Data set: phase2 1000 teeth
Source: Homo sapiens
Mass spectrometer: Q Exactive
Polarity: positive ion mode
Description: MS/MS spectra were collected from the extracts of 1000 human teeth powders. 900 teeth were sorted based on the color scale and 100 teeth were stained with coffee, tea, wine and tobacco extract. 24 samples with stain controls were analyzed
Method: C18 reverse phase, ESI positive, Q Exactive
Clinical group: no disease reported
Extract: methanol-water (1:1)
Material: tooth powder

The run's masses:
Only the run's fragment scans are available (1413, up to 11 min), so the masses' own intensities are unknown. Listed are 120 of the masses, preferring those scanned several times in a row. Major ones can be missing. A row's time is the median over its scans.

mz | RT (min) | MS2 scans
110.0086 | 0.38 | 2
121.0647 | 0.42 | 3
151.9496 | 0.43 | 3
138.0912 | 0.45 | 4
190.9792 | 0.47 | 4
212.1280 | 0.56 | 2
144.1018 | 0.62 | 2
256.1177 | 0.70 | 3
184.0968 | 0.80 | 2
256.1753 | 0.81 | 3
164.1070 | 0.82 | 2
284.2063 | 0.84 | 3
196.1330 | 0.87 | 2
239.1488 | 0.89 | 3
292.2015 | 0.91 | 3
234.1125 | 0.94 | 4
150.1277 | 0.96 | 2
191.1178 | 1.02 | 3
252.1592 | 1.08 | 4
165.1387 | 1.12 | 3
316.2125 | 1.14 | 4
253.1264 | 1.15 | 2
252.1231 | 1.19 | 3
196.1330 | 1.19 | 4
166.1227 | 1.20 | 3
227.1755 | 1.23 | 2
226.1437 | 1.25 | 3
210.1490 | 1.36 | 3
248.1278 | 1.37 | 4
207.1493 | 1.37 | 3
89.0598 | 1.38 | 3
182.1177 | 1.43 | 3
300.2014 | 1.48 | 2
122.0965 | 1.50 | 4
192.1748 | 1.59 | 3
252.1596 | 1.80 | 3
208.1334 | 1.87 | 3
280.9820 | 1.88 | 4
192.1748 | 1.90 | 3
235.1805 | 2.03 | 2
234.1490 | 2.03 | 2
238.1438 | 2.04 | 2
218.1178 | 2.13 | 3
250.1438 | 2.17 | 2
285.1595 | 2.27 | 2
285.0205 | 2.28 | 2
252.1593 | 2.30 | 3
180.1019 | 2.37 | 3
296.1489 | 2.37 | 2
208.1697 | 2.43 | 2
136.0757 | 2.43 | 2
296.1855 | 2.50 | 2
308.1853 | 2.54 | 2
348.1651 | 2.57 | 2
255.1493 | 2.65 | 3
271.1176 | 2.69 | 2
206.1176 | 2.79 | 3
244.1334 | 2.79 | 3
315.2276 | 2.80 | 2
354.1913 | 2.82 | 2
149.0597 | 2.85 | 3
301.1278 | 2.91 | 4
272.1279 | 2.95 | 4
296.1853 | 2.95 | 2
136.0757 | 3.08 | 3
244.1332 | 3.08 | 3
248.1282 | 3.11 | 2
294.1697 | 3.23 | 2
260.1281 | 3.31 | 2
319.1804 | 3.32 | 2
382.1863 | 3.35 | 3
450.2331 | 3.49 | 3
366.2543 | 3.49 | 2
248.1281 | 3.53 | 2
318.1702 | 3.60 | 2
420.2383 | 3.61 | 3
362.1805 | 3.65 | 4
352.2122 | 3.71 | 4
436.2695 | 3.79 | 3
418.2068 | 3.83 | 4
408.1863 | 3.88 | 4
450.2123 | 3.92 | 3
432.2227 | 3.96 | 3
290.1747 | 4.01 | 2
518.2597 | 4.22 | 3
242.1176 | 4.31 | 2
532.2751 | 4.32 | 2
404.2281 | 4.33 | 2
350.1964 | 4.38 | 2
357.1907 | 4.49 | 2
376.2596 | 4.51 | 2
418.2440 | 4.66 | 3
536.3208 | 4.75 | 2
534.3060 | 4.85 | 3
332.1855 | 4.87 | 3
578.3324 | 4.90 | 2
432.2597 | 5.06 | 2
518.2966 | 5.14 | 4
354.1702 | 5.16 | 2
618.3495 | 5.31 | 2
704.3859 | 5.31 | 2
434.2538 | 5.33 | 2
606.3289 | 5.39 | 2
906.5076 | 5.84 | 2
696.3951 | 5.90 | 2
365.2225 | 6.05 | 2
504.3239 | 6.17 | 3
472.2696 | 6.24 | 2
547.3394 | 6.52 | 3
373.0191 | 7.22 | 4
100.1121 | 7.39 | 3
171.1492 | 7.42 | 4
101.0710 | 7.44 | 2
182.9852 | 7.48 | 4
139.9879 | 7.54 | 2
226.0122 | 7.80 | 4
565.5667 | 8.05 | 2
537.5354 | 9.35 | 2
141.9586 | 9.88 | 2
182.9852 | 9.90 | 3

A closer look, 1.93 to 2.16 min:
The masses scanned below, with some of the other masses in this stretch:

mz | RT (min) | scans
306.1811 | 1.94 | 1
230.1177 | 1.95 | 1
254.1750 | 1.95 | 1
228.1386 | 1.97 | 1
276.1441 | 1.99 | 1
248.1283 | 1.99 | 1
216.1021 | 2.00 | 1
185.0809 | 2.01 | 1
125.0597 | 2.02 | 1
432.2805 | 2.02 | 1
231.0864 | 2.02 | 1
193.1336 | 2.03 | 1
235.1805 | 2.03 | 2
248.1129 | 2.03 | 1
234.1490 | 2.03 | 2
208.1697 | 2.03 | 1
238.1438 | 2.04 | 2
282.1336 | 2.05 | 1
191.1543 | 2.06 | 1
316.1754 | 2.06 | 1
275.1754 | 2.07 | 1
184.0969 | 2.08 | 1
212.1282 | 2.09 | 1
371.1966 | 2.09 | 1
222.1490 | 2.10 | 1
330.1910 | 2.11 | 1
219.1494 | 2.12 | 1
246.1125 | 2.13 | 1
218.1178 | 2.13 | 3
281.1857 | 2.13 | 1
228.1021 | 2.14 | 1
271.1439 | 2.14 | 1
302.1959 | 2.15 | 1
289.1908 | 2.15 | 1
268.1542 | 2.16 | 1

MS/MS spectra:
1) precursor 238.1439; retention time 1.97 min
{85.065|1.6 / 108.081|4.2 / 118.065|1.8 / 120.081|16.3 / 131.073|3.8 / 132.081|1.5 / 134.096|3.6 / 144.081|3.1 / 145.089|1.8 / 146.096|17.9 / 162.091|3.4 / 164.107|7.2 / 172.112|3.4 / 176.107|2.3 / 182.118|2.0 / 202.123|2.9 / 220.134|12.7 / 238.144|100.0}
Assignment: Likely formula C13H19NO3 ([M+H]+, ion C13H20NO3+).

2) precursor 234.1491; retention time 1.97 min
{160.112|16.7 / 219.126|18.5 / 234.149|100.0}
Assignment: The ion is C14H20NO2+. This scan alone may not settle the call.

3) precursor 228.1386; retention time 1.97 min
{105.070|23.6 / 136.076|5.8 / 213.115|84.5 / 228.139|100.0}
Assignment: Best ion formula, uncertain: C15H18NO+.

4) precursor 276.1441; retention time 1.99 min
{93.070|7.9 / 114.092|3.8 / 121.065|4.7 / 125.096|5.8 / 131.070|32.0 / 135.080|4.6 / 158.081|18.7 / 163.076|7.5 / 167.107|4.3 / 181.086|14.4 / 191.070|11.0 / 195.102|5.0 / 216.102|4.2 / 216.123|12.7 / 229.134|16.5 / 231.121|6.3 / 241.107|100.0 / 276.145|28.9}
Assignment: Fragments: 241.107 C12H17O5+, 216.123 C10H18NO4+, 191.070 C11H11O3+, 181.086 C10H13O3+, 158.081 C7H12NO3+, 131.070 C6H11O3+. The ion is C12H22NO6+.

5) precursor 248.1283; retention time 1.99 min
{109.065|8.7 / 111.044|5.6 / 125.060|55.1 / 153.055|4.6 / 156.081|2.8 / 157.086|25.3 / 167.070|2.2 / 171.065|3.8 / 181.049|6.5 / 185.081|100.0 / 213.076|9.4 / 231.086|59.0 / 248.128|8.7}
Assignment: Best ion formula, uncertain: C14H18NO3+. Another ion of the same compound would help confirm this. Much of the strong signal is not assigned to this ion.

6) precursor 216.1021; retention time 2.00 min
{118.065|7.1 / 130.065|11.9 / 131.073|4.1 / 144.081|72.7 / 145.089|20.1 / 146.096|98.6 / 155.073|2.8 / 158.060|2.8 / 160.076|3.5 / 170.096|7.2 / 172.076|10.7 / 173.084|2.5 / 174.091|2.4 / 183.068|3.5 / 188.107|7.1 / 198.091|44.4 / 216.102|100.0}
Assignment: The ion is C13H14NO2+.

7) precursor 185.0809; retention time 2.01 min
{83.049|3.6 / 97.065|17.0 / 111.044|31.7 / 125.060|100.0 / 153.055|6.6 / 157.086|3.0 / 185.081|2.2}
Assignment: Assigned ions: 153.055 C8H9O3+, 125.060 C7H9O2+, 111.044 C6H7O2+, 97.065 C6H9O+. The ion is C9H13O4+.

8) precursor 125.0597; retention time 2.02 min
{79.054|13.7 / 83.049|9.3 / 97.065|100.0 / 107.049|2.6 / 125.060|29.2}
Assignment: Peaks explained: 97.065 C6H9O+, 83.049 C5H7O+, 79.054 C6H7+. The ion is C7H9O2+.

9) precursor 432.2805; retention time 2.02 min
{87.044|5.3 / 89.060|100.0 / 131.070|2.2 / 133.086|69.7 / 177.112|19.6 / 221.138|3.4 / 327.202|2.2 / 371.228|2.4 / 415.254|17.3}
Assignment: Assigned product ions: 133.086 C6H13O3+, 89.060 C4H9O2+. Likely Nonaethylene glycol, OCCOCCOCCOCCOCCOCCOCCOCCOCCO (C18H38O10, [M+NH4]+).
Chance of each structure for C18H38O10 [M+NH4]+: Nonaethylene glycol, OCCOCCOCCOCCOCCOCCOCCOCCOCCO: 0.88 | other: 0.12

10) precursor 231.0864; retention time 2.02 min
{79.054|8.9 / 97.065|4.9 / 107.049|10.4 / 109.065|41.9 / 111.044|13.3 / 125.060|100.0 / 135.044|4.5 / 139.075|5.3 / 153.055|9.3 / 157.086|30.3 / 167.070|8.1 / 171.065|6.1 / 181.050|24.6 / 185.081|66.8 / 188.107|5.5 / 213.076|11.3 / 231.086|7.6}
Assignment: The ion is C10H15O6+.

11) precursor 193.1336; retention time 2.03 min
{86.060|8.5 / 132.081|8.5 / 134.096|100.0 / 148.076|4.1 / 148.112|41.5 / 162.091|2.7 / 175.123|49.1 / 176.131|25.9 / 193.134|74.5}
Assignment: Peaks explained: 175.123 C11H15N2+, 148.112 C10H14N+, 134.096 C9H12N+. Likely formula C11H16N2O ([M+H]+, ion C11H17N2O+).

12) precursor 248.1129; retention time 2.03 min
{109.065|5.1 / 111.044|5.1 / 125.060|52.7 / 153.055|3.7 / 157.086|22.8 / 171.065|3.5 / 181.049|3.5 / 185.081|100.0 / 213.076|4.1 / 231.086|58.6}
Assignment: Likely formula C10H14O6 ([M+NH4]+, ion C10H18NO6+).

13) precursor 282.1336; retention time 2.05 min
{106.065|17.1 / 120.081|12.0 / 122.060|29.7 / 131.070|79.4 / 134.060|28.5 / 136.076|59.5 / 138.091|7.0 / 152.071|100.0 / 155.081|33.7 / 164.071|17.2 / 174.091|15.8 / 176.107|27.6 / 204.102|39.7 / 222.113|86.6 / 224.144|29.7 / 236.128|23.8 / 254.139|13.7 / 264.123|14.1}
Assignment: Likely formula C14H19NO5 ([M+H]+, ion C14H20NO5+).

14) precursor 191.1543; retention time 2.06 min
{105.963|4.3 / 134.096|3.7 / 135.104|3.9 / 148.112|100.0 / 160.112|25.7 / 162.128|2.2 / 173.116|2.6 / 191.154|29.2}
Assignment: Likely formula C12H18N2 ([M+H]+, ion C12H19N2+).
Chance of each structure for C12H18N2 [M+H]+: 2,3,7-trimethyl-5,6,8,9-tetrahydropyrido[2,3-d]azepine, Cc1cc2c(nc1C)CCN(C)CC2: 0.19 | other: 0.81

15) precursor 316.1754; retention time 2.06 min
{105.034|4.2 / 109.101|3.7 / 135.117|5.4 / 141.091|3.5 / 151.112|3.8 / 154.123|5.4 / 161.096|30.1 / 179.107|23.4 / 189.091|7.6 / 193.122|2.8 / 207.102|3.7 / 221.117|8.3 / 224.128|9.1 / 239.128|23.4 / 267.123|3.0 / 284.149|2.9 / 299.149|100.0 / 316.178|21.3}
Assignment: Best ion formula, uncertain: C15H26NO6+.

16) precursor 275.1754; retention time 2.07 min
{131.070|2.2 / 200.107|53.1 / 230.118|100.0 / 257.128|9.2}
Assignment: Likely formula C16H22N2O2 ([M+H]+, ion C16H23N2O2+).

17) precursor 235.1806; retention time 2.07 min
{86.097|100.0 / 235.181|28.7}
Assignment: Likely formula C14H22N2O ([M+H]+, ion C14H23N2O+).

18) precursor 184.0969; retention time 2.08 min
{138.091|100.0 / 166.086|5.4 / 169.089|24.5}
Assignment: Assigned product ions: 166.086 C9H12NO2+, 138.091 C8H12NO+. Likely formula C9H13NO3 ([M+H]+, ion C9H14NO3+).

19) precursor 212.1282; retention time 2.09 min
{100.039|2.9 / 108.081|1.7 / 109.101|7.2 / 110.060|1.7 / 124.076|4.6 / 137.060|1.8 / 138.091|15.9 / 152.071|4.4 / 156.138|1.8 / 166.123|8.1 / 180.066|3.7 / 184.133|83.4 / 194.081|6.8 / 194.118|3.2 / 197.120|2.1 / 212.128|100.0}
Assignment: The ion is C11H18NO3+.

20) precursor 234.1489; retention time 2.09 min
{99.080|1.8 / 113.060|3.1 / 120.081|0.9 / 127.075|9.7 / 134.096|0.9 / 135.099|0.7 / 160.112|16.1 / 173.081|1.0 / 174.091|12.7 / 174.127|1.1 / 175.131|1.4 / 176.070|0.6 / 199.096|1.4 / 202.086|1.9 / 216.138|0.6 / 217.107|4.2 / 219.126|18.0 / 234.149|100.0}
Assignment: The ion is C14H20NO2+.

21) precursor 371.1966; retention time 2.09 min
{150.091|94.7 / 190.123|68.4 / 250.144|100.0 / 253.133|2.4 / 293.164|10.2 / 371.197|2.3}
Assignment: Assigned product ions: 250.144 C14H20NO3+, 150.091 C9H12NO+. The ion is C21H27N2O4+.

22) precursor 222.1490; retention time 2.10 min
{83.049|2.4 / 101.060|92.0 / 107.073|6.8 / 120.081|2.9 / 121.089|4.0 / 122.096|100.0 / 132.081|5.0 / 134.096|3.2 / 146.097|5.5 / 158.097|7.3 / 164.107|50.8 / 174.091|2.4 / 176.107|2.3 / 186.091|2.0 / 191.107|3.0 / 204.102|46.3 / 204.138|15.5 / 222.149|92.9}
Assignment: Fragments: 122.096 C8H12N+, 101.060 C5H9O2+. The ion is C13H20NO2+.

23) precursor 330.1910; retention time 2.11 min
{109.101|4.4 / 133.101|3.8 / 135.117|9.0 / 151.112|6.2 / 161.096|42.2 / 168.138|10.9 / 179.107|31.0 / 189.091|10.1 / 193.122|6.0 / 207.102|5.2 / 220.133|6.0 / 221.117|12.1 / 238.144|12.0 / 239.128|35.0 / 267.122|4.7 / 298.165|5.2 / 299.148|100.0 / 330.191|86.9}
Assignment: Likely formula C16H27NO6 ([M+H]+, ion C16H28NO6+).

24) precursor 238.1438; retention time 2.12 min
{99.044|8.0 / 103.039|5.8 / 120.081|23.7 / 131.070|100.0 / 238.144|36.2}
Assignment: Likely formula C13H19NO3 ([M+H]+, ion C13H20NO3+).
Chance of each structure for C13H19NO3 [M+H]+: COC(=O)C(C)(O)CCN(C)c1ccccc1 (in silico): 0.20 | other: 0.80

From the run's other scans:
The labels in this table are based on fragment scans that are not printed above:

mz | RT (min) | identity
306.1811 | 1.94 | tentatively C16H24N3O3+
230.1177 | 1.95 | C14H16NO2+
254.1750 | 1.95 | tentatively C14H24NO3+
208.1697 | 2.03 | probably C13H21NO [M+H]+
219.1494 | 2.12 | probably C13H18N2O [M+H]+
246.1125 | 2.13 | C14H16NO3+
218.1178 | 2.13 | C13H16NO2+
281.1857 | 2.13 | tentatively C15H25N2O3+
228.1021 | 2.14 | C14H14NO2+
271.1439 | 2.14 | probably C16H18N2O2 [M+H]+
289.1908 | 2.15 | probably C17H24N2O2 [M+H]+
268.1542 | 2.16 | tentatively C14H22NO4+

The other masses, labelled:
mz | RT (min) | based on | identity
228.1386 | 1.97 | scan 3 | tentatively C15H18NO+
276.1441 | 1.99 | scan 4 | C12H22NO6+
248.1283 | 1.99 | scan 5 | tentatively C14H18NO3+ (the spectrum may be mixed)
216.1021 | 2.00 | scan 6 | C13H14NO2+
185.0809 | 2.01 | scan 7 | C9H13O4+
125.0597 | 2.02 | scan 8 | C7H9O2+
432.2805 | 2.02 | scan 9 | likely Nonaethylene glycol, C18H38O10 [M+NH4]+, usually a lab contaminant
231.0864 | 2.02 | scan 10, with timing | probably [M+H]+ of the molecule that gives 248.1129 (C10H14O6)
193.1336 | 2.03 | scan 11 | probably C11H16N2O [M+H]+
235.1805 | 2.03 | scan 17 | probably C14H22N2O [M+H]+
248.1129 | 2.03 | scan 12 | probably C10H14O6 [M+NH4]+
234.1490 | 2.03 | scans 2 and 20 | probably C14H20NO2+
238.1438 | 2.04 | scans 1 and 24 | probably C13H19NO3 [M+H]+
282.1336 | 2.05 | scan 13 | probably C14H19NO5 [M+H]+
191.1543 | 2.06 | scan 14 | probably C12H18N2 [M+H]+
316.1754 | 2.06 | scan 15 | tentatively C15H26NO6+
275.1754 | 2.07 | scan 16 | probably C16H22N2O2 [M+H]+
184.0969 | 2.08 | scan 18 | probably C9H13NO3 [M+H]+
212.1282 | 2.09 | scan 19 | C11H18NO3+
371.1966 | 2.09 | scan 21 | C21H27N2O4+
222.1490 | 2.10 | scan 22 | C13H20NO2+
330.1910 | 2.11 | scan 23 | probably C16H27NO6 [M+H]+
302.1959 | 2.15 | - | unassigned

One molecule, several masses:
- At 2.03 min, 2 masses probably come from one molecule, C10H14O6: 248.1129 [M+NH4]+ and 231.0864 [M+H]+.